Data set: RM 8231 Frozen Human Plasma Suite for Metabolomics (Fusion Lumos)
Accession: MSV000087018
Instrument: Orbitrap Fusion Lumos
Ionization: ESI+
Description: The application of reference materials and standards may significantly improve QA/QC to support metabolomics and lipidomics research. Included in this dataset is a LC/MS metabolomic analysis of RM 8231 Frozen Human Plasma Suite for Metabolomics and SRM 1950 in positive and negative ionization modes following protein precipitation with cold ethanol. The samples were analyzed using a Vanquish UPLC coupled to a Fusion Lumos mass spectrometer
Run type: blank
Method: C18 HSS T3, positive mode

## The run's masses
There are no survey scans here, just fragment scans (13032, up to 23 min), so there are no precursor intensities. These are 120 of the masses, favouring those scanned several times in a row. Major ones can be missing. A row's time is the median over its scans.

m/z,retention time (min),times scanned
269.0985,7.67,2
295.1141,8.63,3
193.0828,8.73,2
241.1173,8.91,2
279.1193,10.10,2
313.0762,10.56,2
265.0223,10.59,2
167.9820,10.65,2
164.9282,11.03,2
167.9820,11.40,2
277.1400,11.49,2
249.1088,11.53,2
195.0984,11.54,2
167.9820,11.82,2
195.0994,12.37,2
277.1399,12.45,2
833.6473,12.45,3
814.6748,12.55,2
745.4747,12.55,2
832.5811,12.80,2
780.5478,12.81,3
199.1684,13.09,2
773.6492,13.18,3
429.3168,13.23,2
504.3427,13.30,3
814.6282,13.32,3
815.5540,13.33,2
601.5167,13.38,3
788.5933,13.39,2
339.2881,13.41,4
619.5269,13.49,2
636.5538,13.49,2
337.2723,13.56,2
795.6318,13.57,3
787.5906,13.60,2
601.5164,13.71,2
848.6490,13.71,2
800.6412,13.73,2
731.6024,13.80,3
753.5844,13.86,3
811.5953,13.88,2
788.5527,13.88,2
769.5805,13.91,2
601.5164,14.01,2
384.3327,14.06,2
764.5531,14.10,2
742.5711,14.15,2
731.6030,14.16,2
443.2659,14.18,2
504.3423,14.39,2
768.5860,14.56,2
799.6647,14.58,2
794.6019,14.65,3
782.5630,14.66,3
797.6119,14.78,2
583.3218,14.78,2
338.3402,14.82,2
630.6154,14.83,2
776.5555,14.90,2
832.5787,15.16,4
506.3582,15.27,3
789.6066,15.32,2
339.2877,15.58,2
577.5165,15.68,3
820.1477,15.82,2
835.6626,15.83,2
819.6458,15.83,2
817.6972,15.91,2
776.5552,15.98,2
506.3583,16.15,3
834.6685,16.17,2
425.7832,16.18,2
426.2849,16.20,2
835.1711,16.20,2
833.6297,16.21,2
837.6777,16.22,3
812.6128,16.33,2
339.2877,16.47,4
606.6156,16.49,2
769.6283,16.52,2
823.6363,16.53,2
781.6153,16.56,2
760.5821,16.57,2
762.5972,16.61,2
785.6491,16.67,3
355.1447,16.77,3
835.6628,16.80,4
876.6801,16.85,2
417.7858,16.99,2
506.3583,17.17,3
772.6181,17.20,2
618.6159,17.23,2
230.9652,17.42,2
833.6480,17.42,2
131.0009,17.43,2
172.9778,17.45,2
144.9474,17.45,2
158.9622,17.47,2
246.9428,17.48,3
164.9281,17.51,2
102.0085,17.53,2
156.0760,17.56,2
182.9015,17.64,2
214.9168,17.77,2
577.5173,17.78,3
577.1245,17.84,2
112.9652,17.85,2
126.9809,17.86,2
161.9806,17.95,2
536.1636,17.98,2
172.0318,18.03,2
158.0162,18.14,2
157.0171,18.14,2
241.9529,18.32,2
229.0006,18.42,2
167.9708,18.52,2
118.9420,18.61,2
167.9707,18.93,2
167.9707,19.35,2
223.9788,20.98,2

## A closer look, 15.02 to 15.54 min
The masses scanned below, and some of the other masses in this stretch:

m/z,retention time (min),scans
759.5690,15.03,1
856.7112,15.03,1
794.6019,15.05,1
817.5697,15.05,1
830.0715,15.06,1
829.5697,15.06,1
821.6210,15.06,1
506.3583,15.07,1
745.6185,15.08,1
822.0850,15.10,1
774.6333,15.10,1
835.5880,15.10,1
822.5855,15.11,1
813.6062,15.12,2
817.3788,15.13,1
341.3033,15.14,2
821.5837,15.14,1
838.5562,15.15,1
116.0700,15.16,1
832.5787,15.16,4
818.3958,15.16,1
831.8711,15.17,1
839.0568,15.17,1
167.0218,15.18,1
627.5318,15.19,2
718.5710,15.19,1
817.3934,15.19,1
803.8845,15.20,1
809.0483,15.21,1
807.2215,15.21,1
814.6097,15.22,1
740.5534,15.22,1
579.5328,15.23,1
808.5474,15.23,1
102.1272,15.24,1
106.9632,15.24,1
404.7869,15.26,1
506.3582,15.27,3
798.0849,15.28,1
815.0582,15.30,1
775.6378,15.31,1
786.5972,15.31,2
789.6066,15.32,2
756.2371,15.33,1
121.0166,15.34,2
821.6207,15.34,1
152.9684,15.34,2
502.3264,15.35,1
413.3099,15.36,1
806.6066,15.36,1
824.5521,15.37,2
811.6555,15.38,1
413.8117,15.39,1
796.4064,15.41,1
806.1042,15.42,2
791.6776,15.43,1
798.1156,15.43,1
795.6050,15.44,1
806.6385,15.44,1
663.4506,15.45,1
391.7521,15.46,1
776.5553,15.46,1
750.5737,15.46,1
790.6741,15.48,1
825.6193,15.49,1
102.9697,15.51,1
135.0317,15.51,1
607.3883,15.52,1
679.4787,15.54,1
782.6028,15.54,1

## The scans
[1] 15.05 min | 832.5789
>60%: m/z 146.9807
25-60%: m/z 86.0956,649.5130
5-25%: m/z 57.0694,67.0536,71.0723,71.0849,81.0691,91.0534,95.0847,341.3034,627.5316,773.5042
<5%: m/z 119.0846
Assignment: C46H84NNaO8P+; most likely C46H84NO8P as [M+Na]+. No structure assigned. Confidence 0.85. Likely class: Glycerophospholipids.
Peak assignments: m/z 57.0694 C4H9+ | m/z 67.0536 C5H7+ | m/z 71.0849 C5H11+ | m/z 81.0691 C6H9+ | m/z 86.0956 C5H12N+ | m/z 91.0534 C7H7+ | m/z 95.0847 C7H11+ | m/z 119.0846 C9H11+ | m/z 146.9807 C2H5NaO4P+ | m/z 341.3034 C21H41O3+ | m/z 627.5316 C41H71O4+ | m/z 773.5042 C43H75NaO8P+ (C3H9N lost)

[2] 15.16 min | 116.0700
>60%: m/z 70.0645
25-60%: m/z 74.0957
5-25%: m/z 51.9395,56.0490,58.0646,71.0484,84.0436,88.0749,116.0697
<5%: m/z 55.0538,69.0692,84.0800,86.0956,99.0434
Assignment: Tentatively Proline, O=C(O)C1CCCN1 (C5H9NO2, [M+H]+). Confidence 0.68. Likely class: Carboxylic acids and derivatives.
Structure candidates for C5H9NO2 [M+H]+, most likely first: Proline, O=C(O)C1CCCN1 (0.68) | not listed (0.32)
Peak assignments: m/z 56.0490 C3H6N+ (C2H4O2 lost) | m/z 58.0646 C3H8N+ (C2H2O2 lost) | m/z 70.0645 C4H8N+ (CH2O2 lost) | m/z 71.0484 C4H7O+ (CH3NO lost) | m/z 84.0436 C4H6NO+ (CH4O lost) | m/z 88.0749 C4H10NO+ (CO lost) | m/z 116.0697 C5H10NO2+ (precursor)

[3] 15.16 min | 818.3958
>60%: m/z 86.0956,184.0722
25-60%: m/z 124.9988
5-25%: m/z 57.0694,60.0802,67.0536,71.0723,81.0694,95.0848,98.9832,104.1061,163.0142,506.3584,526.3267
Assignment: Low-mass fragments fit 104.1061 C5H14NO+, 95.0848 C7H11+, 86.0956 C5H12N+, 81.0694 C6H9+, 67.0536 C5H7+, 60.0802 C3H10N+, 57.0694 C4H9+.

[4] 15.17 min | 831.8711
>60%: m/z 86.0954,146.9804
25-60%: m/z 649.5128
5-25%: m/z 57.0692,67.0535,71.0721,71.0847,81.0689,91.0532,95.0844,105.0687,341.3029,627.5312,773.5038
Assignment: Low-mass fragments fit 105.0687 C8H9+, 95.0844 C7H11+, 91.0532 C7H7+, 86.0954 C5H12N+, 81.0689 C6H9+, 71.0847 C5H11+, 67.0535 C5H7+, 57.0692 C4H9+.

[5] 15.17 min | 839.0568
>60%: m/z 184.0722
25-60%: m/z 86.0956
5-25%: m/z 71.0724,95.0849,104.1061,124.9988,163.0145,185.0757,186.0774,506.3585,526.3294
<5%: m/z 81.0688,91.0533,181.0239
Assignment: Low-mass fragments fit 104.1061 C5H14NO+, 95.0849 C7H11+, 86.0956 C5H12N+.

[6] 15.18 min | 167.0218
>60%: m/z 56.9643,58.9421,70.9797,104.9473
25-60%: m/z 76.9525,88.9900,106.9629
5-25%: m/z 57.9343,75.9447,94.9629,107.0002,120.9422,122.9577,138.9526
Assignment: Likely inorganic or metal-containing ion. Confidence 0.80.

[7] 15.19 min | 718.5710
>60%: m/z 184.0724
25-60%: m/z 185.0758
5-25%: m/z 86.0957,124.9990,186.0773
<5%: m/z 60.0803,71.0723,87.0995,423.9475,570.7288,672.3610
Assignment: [M+H]+ of PC O-32:1, C40H80NO7P (rule-based lipid annotation).
Peak assignments: m/z 86.0957 C5H12N+ | m/z 124.9990 C2H6O4P+ | m/z 184.0724 C5H15NO4P+

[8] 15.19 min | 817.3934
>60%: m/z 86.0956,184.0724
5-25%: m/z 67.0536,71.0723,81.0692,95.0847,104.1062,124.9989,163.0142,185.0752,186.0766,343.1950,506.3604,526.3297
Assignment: Low-mass fragments fit 104.1062 C5H14NO+, 95.0847 C7H11+, 86.0956 C5H12N+, 81.0692 C6H9+, 67.0536 C5H7+.

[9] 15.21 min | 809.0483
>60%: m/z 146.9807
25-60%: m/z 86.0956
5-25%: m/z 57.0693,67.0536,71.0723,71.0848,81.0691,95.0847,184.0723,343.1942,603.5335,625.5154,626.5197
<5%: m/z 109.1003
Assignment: Low-mass fragments fit 95.0847 C7H11+, 86.0956 C5H12N+, 81.0691 C6H9+, 71.0848 C5H11+, 67.0536 C5H7+, 57.0693 C4H9+.

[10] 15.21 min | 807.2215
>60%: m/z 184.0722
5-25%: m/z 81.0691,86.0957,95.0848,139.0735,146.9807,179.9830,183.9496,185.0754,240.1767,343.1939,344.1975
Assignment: Low-mass fragments fit 95.0848 C7H11+, 86.0957 C5H12N+, 81.0691 C6H9+.

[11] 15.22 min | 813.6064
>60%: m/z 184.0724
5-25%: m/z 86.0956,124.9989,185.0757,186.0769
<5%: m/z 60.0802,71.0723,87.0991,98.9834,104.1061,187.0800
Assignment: Best ion formula, uncertain: C43H87N2NaO8P+. This ion alone may not settle the call. Confidence 0.72.
Peak assignments: m/z 86.0956 C5H12N+

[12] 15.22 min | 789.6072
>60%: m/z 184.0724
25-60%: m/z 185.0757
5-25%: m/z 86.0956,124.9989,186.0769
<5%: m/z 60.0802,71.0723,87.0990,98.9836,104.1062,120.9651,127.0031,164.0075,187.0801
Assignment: Best ion formula, uncertain: C43H86N2O8P+. This ion alone may not settle the call. Confidence 0.75.
Peak assignments: m/z 60.0802 C3H10N+ | m/z 86.0956 C5H12N+ | m/z 124.9989 C2H6O4P+ | m/z 184.0724 C5H15NO4P+

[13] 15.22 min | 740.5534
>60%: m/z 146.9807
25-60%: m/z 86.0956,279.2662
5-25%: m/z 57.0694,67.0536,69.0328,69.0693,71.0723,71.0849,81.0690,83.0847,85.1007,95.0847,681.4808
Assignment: Appears at about the same time as scan 7, and the two masses fit one molecule, C40H80NO7P, as [M+H]+ there and [M+Na]+ here. The ion is then C40H80NNaO7P+.
Peak assignments: m/z 57.0694 C4H9+ | m/z 67.0536 C5H7+ | m/z 69.0328 C4H5O+ | m/z 69.0693 C5H9+ | m/z 71.0849 C5H11+ | m/z 81.0690 C6H9+ | m/z 83.0847 C6H11+ | m/z 85.1007 C6H13+ | m/z 86.0956 C5H12N+ | m/z 95.0847 C7H11+ | m/z 146.9807 C2H5NaO4P+ | m/z 279.2662 C19H35O+

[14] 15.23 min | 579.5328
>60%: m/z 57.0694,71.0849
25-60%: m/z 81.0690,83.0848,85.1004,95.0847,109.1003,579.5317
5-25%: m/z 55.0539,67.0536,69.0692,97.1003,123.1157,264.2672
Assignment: C37H71O4+; most likely C37H72O5 as [M+H-H2O]+. No structure assigned. Confidence 0.86.
Peak assignments: m/z 55.0539 C4H7+ | m/z 57.0694 C4H9+ | m/z 67.0536 C5H7+ | m/z 69.0692 C5H9+ | m/z 71.0849 C5H11+ | m/z 81.0690 C6H9+ | m/z 83.0848 C6H11+ | m/z 85.1004 C6H13+ | m/z 95.0847 C7H11+ | m/z 97.1003 C7H13+ | m/z 109.1003 C8H13+ | m/z 123.1157 C9H15+ | m/z 579.5317 C37H71O4+ (precursor)

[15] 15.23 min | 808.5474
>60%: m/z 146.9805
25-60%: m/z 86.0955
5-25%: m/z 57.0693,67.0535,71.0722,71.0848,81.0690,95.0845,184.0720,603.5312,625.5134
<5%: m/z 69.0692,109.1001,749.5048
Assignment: Low-mass fragments fit 95.0845 C7H11+, 86.0955 C5H12N+, 81.0690 C6H9+, 71.0848 C5H11+, 67.0535 C5H7+, 57.0693 C4H9+.

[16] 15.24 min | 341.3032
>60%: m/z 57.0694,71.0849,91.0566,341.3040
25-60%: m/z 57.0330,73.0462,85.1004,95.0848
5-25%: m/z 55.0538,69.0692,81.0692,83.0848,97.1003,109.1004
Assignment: Likely the lipid MG 18:0 (C21H42O4, [M+H-H2O]+). Confidence 0.83.
Peak assignments: m/z 55.0538 C4H7+ | m/z 57.0330 C3H5O+ | m/z 57.0694 C4H9+ | m/z 69.0692 C5H9+ | m/z 71.0849 C5H11+ | m/z 81.0692 C6H9+ | m/z 83.0848 C6H11+ | m/z 85.1004 C6H13+ | m/z 95.0848 C7H11+ | m/z 97.1003 C7H13+ | m/z 109.1004 C8H13+ | m/z 341.3040 C21H41O3+ (precursor)

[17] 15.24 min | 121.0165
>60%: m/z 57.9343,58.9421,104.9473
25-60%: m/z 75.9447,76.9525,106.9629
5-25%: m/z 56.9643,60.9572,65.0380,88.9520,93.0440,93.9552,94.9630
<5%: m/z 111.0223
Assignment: Likely inorganic or metal-containing ion. Confidence 0.80.

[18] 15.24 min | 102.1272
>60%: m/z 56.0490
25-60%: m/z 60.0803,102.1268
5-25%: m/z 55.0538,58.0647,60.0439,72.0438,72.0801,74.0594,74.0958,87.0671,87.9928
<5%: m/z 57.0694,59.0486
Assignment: C6H16N+; most likely C6H15N as [M+H]+. No structure assigned.

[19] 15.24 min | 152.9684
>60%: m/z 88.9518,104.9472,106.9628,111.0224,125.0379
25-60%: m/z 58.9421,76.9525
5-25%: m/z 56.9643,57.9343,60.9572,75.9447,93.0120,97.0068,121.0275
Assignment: Mass differences fit CH2O2 to 106.9628, CH2O2 + H2O to 88.9518.

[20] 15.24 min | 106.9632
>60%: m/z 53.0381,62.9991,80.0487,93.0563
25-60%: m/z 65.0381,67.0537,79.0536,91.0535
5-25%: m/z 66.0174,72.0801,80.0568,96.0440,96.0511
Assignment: No annotation.

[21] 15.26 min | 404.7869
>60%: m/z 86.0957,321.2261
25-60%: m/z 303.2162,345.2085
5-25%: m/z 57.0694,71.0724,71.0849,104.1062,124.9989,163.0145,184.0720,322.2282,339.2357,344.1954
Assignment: Low-mass fragments fit 104.1062 C5H14NO+, 86.0957 C5H12N+, 71.0849 C5H11+, 57.0694 C4H9+. Commonly read as 104.1062 (choline), though other structures fit.

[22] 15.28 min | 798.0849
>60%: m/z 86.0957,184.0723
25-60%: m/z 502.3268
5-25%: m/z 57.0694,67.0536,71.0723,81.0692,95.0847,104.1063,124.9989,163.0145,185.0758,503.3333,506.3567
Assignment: Low-mass fragments fit 104.1063 C5H14NO+, 95.0847 C7H11+, 86.0957 C5H12N+, 81.0692 C6H9+, 67.0536 C5H7+, 57.0694 C4H9+.

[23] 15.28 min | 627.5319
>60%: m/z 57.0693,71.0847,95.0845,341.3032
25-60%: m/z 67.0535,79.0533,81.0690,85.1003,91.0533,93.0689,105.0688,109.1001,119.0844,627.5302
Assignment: Best ion formula, uncertain: C41H71O4+. Confidence 0.51.
Peak assignments: m/z 57.0693 C4H9+ | m/z 67.0535 C5H7+ | m/z 71.0847 C5H11+ | m/z 79.0533 C6H7+ | m/z 81.0690 C6H9+ | m/z 85.1003 C6H13+ | m/z 91.0533 C7H7+ | m/z 93.0689 C7H9+ | m/z 95.0845 C7H11+ | m/z 105.0688 C8H9+ | m/z 109.1001 C8H13+ | m/z 119.0844 C9H11+ | m/z 341.3032 C21H41O3+ | m/z 627.5302 C41H71O4+ (precursor)

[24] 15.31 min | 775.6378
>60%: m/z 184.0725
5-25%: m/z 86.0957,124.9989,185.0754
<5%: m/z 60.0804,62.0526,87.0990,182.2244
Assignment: Likely the lipid PC O-36:1 (C44H88NO7P, [M+H]+). The selected precursor is its M+1 isotope peak. Confidence 0.75.

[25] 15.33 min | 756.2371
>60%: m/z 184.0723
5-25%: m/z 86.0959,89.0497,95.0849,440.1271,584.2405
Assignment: Low-mass fragments fit 95.0849 C7H11+, 86.0959 C5H12N+.

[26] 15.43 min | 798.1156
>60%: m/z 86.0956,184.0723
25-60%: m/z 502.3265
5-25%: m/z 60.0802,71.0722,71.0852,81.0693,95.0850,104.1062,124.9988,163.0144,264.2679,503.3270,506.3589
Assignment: Low-mass fragments fit 104.1062 C5H14NO+, 95.0850 C7H11+, 86.0956 C5H12N+, 81.0693 C6H9+, 71.0852 C5H11+, 60.0802 C3H10N+. Commonly read as 104.1062 (choline), though other structures fit.

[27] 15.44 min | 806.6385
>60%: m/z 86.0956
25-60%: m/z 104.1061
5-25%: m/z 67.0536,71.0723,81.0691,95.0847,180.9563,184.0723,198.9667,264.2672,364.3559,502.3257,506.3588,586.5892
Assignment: Low-mass fragments fit 104.1061 C5H14NO+, 95.0847 C7H11+, 86.0956 C5H12N+, 81.0691 C6H9+, 67.0536 C5H7+. Commonly read as 104.1061 (choline), though other structures fit.

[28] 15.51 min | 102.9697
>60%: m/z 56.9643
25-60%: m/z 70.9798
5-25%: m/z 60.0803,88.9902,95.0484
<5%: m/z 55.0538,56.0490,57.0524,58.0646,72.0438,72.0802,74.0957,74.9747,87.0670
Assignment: Likely calcium adduct ion: CaCH3O3+. Confidence 0.91.

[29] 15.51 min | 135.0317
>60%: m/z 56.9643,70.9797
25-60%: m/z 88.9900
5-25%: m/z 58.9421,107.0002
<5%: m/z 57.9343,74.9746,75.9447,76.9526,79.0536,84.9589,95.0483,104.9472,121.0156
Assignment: Mass differences fit C2H4 to 107.0002, C2H6O to 88.9900.

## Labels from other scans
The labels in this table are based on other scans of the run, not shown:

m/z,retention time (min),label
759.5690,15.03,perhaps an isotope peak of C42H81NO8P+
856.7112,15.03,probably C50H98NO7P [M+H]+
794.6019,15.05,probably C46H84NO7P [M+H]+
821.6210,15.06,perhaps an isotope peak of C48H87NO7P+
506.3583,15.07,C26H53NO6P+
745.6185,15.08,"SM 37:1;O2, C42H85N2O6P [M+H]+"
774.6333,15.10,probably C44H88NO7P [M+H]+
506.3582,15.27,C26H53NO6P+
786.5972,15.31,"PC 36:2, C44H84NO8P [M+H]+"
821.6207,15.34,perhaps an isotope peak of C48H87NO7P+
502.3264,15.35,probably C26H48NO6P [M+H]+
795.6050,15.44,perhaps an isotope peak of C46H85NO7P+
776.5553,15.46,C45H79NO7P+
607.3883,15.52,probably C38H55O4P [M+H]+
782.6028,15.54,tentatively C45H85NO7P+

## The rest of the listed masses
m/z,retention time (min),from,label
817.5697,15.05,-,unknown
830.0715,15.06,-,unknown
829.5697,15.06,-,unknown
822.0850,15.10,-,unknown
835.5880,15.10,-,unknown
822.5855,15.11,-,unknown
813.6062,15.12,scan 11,tentatively C43H87N2NaO8P+
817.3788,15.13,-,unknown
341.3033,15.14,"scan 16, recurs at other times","likely MG 18:0, C21H42O4 [M+H-H2O]+ (perhaps background, or a peak's tail)"
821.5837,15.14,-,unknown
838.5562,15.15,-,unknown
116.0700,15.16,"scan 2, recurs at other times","tentatively Proline, C5H9NO2 [M+H]+ (perhaps background, or a peak's tail)"
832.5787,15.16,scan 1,probably C46H84NO8P [M+Na]+
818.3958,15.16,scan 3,unknown
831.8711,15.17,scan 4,unknown
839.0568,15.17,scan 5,unknown
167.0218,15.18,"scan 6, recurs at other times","probably an inorganic or metal-containing ion (perhaps background, or a peak's tail)"
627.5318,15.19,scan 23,tentatively C41H71O4+
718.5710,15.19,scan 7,"PC O-32:1, C40H80NO7P [M+H]+"
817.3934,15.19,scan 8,unknown
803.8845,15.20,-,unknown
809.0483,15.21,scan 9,unknown
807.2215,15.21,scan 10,unknown
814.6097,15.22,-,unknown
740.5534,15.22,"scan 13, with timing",probably [M+Na]+ of the molecule that gives 718.5710 (PC O-32:1)
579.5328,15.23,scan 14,probably C37H72O5 [M+H-H2O]+
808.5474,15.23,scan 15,unknown
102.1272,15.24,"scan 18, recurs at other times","probably C6H15N [M+H]+ (perhaps background, or a peak's tail)"
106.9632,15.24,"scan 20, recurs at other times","unknown (perhaps background, or a peak's tail)"
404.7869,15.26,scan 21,unknown
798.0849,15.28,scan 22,unknown
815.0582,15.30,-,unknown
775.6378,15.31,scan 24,perhaps an isotope peak of C44H89NO7P+
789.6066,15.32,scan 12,tentatively C43H86N2O8P+
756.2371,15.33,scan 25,unknown
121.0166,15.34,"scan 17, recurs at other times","probably an inorganic or metal-containing ion (perhaps background, or a peak's tail)"
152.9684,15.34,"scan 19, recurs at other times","unknown (perhaps background, or a peak's tail)"
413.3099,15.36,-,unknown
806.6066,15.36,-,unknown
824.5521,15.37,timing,probably [M+K]+ of the molecule that gives 786.5972 (PC 36:2)
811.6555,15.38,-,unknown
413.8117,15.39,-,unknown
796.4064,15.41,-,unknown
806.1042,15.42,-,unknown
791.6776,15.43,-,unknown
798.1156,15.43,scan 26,unknown
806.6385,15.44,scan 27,unknown
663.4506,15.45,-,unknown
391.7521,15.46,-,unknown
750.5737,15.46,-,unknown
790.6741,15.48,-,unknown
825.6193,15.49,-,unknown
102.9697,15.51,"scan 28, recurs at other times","probably a calcium adduct ion (perhaps background, or a peak's tail)"
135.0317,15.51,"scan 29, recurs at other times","unknown (perhaps background, or a peak's tail)"
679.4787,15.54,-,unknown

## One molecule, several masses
- At 15.19 min, 2 masses probably come from one molecule, PC O-32:1 (C40H80NO7P): 718.5710 [M+H]+ and 740.5534 [M+Na]+.
- At 15.31 min, 2 masses probably come from one molecule, PC 36:2 (C44H84NO8P): 786.5972 [M+H]+ and 824.5521 [M+K]+.